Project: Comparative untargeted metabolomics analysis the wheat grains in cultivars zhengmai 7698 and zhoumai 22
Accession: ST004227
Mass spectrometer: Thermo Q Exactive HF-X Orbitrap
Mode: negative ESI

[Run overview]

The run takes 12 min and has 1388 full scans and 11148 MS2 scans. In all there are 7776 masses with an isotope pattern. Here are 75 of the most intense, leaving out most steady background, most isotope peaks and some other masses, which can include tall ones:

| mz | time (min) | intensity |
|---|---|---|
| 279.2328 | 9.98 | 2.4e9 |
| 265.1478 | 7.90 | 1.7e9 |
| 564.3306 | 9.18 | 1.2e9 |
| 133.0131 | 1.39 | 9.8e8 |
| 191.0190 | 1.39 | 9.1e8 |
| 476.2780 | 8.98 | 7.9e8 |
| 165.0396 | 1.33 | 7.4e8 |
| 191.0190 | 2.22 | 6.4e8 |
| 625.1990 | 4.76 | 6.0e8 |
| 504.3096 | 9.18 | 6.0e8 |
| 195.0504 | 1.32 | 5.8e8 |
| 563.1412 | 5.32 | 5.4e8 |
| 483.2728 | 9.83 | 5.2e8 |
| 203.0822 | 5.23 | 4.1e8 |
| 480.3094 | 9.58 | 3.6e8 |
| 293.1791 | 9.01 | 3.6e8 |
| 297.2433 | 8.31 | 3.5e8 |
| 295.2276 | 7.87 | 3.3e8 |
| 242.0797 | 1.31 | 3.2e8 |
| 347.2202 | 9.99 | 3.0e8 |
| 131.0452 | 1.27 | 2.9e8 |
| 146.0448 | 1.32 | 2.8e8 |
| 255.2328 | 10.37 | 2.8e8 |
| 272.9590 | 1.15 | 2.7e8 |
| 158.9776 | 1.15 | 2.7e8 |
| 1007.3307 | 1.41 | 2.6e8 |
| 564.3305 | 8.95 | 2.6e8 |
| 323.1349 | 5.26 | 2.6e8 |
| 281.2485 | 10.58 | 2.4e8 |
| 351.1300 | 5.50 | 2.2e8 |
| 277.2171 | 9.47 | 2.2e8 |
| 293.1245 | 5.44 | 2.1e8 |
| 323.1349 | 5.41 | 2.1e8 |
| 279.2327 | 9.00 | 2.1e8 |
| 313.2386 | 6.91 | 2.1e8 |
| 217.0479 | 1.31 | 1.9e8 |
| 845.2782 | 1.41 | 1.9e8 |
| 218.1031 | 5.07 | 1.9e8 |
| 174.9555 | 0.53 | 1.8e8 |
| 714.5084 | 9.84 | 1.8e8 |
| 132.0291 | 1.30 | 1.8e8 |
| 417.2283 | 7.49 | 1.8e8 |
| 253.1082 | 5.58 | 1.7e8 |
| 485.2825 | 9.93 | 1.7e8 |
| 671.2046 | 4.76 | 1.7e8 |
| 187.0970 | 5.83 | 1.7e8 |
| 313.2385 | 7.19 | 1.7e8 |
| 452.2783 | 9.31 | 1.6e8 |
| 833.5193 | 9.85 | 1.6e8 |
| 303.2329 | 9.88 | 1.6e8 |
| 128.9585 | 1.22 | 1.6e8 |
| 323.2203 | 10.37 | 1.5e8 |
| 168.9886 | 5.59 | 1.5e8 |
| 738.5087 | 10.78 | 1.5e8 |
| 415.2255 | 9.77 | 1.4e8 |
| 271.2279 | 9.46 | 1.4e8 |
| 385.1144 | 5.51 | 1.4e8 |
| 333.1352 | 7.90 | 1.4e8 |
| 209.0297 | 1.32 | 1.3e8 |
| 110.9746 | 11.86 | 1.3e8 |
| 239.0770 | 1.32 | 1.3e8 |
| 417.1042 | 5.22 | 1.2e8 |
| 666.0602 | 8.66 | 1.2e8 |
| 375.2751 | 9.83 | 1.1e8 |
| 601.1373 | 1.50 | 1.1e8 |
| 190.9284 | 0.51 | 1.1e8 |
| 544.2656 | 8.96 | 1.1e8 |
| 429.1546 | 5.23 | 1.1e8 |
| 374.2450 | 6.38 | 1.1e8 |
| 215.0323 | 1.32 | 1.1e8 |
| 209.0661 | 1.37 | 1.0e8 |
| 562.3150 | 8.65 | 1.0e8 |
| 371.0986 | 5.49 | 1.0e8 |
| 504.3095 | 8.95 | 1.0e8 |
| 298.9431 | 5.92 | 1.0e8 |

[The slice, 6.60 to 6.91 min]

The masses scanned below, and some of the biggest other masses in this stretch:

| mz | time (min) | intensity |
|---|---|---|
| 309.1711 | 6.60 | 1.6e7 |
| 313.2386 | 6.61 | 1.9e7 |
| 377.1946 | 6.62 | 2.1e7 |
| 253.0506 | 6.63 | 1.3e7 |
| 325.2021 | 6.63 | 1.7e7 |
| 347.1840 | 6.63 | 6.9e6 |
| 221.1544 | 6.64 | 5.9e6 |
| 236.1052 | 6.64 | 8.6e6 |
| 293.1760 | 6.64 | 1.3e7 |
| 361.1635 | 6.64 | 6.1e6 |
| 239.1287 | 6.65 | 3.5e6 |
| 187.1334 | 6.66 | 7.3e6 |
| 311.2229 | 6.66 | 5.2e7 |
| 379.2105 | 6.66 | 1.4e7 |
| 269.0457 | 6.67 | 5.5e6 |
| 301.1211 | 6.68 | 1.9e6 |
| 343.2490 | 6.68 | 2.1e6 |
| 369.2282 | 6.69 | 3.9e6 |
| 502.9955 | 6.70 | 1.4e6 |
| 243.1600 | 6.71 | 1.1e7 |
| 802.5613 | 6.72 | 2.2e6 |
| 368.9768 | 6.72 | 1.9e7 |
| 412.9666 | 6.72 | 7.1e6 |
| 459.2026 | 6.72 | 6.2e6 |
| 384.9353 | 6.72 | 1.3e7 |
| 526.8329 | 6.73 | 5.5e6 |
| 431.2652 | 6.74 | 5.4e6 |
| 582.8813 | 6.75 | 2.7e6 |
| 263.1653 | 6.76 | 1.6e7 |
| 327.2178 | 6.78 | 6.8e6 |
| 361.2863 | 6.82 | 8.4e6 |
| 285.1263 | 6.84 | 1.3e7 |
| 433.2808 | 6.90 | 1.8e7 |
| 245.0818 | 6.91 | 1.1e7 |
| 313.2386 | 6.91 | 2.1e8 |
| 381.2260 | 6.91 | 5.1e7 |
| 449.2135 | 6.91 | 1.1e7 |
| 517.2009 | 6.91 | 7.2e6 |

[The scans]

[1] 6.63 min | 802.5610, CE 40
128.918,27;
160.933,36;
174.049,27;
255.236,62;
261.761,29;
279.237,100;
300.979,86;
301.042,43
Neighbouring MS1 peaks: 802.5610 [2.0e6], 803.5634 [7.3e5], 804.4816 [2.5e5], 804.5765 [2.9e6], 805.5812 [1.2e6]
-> Composition C43H81NO10P-; not identified further. Some main peaks are unassigned, so the spectrum may be mixed.

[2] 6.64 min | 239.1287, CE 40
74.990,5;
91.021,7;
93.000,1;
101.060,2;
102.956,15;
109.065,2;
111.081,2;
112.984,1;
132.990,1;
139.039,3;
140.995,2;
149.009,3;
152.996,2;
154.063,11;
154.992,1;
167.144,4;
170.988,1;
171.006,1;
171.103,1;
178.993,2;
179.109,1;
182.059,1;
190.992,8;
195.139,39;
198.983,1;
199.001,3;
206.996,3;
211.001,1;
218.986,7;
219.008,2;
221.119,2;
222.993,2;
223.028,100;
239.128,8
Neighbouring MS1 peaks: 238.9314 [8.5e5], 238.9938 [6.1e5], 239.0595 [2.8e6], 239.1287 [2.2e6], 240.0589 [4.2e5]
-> Best ion formula, uncertain: C13H19O4-. The call may need more than this one scan. Some main peaks are unassigned, so the spectrum may be mixed. The spectrum may be mixed.

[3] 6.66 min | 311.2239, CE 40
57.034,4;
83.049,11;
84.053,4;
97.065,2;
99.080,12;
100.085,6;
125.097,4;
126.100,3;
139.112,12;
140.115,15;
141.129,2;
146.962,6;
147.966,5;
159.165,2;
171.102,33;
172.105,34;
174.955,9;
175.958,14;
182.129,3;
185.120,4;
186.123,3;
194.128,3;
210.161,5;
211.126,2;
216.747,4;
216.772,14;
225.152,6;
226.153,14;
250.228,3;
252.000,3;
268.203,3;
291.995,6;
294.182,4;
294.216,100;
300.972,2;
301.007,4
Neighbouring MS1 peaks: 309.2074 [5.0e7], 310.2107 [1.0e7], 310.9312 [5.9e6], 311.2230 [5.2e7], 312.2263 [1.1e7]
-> Composition C18H31O4-; not identified further. A better scan would help confirm this. Some main peaks are unassigned, so the spectrum may be mixed.

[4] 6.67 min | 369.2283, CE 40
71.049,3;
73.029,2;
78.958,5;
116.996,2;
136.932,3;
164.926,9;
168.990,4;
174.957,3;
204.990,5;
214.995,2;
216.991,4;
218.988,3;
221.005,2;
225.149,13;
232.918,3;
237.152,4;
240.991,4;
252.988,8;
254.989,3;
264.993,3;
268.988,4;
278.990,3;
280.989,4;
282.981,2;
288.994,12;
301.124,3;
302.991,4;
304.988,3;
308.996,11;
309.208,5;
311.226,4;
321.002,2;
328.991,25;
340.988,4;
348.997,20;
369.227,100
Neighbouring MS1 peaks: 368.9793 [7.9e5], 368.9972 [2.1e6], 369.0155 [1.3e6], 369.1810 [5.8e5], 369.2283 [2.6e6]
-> Formula: undetermined. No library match. The spectrum may be mixed.

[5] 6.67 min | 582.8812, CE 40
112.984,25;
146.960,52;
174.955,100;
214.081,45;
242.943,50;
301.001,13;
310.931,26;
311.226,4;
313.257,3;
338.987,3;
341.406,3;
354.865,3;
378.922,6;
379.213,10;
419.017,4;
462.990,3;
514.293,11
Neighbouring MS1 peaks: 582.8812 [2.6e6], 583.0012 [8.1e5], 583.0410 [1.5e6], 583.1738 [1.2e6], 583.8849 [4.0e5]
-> Reads as inorganic or metal-containing ion. The spectrum may be mixed.

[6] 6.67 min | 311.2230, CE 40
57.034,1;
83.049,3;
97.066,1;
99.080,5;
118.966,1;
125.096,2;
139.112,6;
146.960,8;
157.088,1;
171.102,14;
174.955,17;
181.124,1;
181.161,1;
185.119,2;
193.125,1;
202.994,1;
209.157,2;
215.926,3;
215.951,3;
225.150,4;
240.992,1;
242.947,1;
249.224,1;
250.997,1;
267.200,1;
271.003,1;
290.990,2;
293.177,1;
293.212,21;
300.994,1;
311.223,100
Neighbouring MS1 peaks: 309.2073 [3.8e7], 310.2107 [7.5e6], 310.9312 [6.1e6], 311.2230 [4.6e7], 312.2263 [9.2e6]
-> Formula: undetermined. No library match.

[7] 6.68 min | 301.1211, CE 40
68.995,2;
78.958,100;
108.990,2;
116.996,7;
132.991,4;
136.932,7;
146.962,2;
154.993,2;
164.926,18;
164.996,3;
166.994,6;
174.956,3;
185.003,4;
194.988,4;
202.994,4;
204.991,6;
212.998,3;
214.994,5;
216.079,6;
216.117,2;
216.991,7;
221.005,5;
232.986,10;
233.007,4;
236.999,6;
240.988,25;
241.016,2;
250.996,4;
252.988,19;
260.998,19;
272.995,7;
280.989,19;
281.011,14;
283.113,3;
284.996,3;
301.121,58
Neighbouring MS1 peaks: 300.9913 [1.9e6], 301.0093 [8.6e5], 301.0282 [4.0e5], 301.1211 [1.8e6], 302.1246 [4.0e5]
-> Likely formula C14H23O5P ([M-H]-, ion C14H22O5P-). The spectrum may be mixed.

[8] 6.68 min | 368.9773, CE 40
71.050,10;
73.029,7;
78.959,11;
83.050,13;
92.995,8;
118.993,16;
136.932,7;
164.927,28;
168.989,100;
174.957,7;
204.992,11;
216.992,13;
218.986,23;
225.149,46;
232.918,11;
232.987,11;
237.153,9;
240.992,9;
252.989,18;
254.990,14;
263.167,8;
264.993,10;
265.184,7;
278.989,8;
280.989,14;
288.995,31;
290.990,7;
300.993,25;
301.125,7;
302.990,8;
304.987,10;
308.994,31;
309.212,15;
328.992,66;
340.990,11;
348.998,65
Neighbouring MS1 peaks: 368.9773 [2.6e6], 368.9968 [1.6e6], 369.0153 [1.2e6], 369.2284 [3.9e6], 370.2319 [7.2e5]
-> Formula: undetermined. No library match. The spectrum may be mixed.

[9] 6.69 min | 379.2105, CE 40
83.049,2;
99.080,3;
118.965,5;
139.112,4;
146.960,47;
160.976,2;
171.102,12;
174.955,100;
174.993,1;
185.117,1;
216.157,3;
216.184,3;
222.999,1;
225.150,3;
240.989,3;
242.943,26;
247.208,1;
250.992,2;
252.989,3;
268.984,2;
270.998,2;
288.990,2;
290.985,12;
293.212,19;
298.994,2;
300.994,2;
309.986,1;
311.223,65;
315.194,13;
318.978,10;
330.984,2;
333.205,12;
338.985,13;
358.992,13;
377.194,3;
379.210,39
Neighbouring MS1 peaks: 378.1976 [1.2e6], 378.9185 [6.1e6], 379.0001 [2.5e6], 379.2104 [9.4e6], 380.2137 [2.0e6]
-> Composition C19H32NaO6-; not identified further. Another ion of the same compound would help confirm this. Some main peaks are unassigned, so the spectrum may be mixed. The spectrum may be mixed.

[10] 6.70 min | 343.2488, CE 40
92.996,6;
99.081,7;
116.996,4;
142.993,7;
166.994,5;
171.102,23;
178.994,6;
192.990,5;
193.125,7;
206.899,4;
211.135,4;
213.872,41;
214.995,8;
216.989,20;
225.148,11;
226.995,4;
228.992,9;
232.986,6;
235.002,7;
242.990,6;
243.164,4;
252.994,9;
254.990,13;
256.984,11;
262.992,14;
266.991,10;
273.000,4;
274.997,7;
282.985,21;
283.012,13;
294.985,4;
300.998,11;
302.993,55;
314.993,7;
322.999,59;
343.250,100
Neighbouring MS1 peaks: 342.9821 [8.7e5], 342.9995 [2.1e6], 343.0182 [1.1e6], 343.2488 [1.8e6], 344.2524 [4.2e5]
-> Formula: undetermined. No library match. The spectrum may be mixed.

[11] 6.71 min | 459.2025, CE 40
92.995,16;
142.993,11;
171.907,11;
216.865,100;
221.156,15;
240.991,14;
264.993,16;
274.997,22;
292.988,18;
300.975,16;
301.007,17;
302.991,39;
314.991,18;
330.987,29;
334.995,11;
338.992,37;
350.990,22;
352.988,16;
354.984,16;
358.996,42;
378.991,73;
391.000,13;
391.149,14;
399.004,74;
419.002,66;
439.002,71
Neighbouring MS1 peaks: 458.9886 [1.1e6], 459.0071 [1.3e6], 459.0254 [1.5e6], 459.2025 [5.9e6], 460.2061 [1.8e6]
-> Best ion formula, uncertain: C25H31O8-. Some main peaks are unassigned, so the spectrum may be mixed.

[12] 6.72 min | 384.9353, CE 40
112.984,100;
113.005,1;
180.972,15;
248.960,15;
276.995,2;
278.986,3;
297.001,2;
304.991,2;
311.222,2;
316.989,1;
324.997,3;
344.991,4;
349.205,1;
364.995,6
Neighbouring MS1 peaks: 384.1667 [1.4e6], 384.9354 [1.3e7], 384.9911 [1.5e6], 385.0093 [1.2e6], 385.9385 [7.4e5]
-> Likely salt cluster ion: C6O6F9Na2-.

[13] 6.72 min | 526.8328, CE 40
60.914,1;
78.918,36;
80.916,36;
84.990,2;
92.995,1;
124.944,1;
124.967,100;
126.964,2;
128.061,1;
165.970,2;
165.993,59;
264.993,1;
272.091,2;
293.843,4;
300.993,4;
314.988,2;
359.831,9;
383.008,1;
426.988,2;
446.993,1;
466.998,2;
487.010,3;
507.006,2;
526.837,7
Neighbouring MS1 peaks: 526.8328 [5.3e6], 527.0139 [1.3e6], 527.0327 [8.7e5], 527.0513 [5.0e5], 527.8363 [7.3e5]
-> Reads as inorganic or metal-containing ion.

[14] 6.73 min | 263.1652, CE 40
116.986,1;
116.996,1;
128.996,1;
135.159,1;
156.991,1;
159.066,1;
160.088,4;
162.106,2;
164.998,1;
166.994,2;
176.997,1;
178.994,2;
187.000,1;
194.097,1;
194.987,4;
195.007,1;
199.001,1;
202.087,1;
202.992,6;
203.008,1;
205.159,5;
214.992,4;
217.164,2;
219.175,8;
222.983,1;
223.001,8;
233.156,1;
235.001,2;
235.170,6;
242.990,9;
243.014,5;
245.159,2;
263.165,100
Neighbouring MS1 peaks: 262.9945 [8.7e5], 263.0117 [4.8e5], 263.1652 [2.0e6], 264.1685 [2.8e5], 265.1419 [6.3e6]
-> Neutral losses: CO2 to 219.175. Formula: undetermined. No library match.

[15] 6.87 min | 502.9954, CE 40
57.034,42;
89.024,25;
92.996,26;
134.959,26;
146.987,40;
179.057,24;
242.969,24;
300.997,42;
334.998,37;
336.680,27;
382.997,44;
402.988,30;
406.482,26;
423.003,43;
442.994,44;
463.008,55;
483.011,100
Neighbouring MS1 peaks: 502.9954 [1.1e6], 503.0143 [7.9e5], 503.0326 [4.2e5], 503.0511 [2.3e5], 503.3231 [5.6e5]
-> Best ion formula, uncertain: C15H11F7N2NaO4S2-. Another ion of the same compound would help confirm this. The spectrum may be mixed.
Peaks:
m/z 57.034 C3H5O-
m/z 89.024 C3H5O3-
m/z 179.057 C10H8N2Na-

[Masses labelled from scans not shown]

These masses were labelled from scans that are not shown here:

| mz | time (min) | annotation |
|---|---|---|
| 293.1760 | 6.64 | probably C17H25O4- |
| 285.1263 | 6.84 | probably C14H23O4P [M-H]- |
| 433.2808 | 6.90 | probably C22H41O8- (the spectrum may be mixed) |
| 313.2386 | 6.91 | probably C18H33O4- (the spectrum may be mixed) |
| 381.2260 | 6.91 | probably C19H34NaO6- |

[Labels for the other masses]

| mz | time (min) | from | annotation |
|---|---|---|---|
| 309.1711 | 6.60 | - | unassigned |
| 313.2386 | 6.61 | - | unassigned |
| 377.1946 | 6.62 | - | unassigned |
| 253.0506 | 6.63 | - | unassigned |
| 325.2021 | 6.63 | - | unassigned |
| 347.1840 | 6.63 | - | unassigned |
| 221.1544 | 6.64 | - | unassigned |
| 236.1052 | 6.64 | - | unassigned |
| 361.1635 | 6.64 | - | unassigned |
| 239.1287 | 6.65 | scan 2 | tentatively C13H19O4- (the spectrum may be mixed) |
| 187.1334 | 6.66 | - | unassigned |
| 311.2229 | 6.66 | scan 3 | probably C18H31O4- (the spectrum may be mixed) |
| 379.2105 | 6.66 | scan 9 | probably C19H32NaO6- (the spectrum may be mixed) |
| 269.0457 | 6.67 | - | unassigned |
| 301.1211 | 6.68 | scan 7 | probably C14H23O5P [M-H]- (the spectrum may be mixed) |
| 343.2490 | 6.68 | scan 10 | unassigned |
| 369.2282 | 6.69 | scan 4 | unassigned |
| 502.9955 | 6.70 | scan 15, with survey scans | probably an isotope peak of 500.9995, and not the ion that its scan alone suggests |
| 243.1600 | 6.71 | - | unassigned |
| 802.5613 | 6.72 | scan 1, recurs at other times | probably C43H81NO10P- (the spectrum may be mixed) (perhaps background, or a peak's tail) |
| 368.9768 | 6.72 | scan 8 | unassigned |
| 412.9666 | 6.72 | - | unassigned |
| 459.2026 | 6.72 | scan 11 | tentatively C25H31O8- (the spectrum may be mixed) |
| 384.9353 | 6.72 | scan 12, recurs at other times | probably a salt cluster ion (perhaps background, or a peak's tail) |
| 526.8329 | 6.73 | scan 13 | probably an inorganic or metal-containing ion |
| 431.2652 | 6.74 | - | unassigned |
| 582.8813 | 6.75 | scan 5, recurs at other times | probably an inorganic or metal-containing ion (perhaps background, or a peak's tail) |
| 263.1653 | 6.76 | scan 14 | unassigned |
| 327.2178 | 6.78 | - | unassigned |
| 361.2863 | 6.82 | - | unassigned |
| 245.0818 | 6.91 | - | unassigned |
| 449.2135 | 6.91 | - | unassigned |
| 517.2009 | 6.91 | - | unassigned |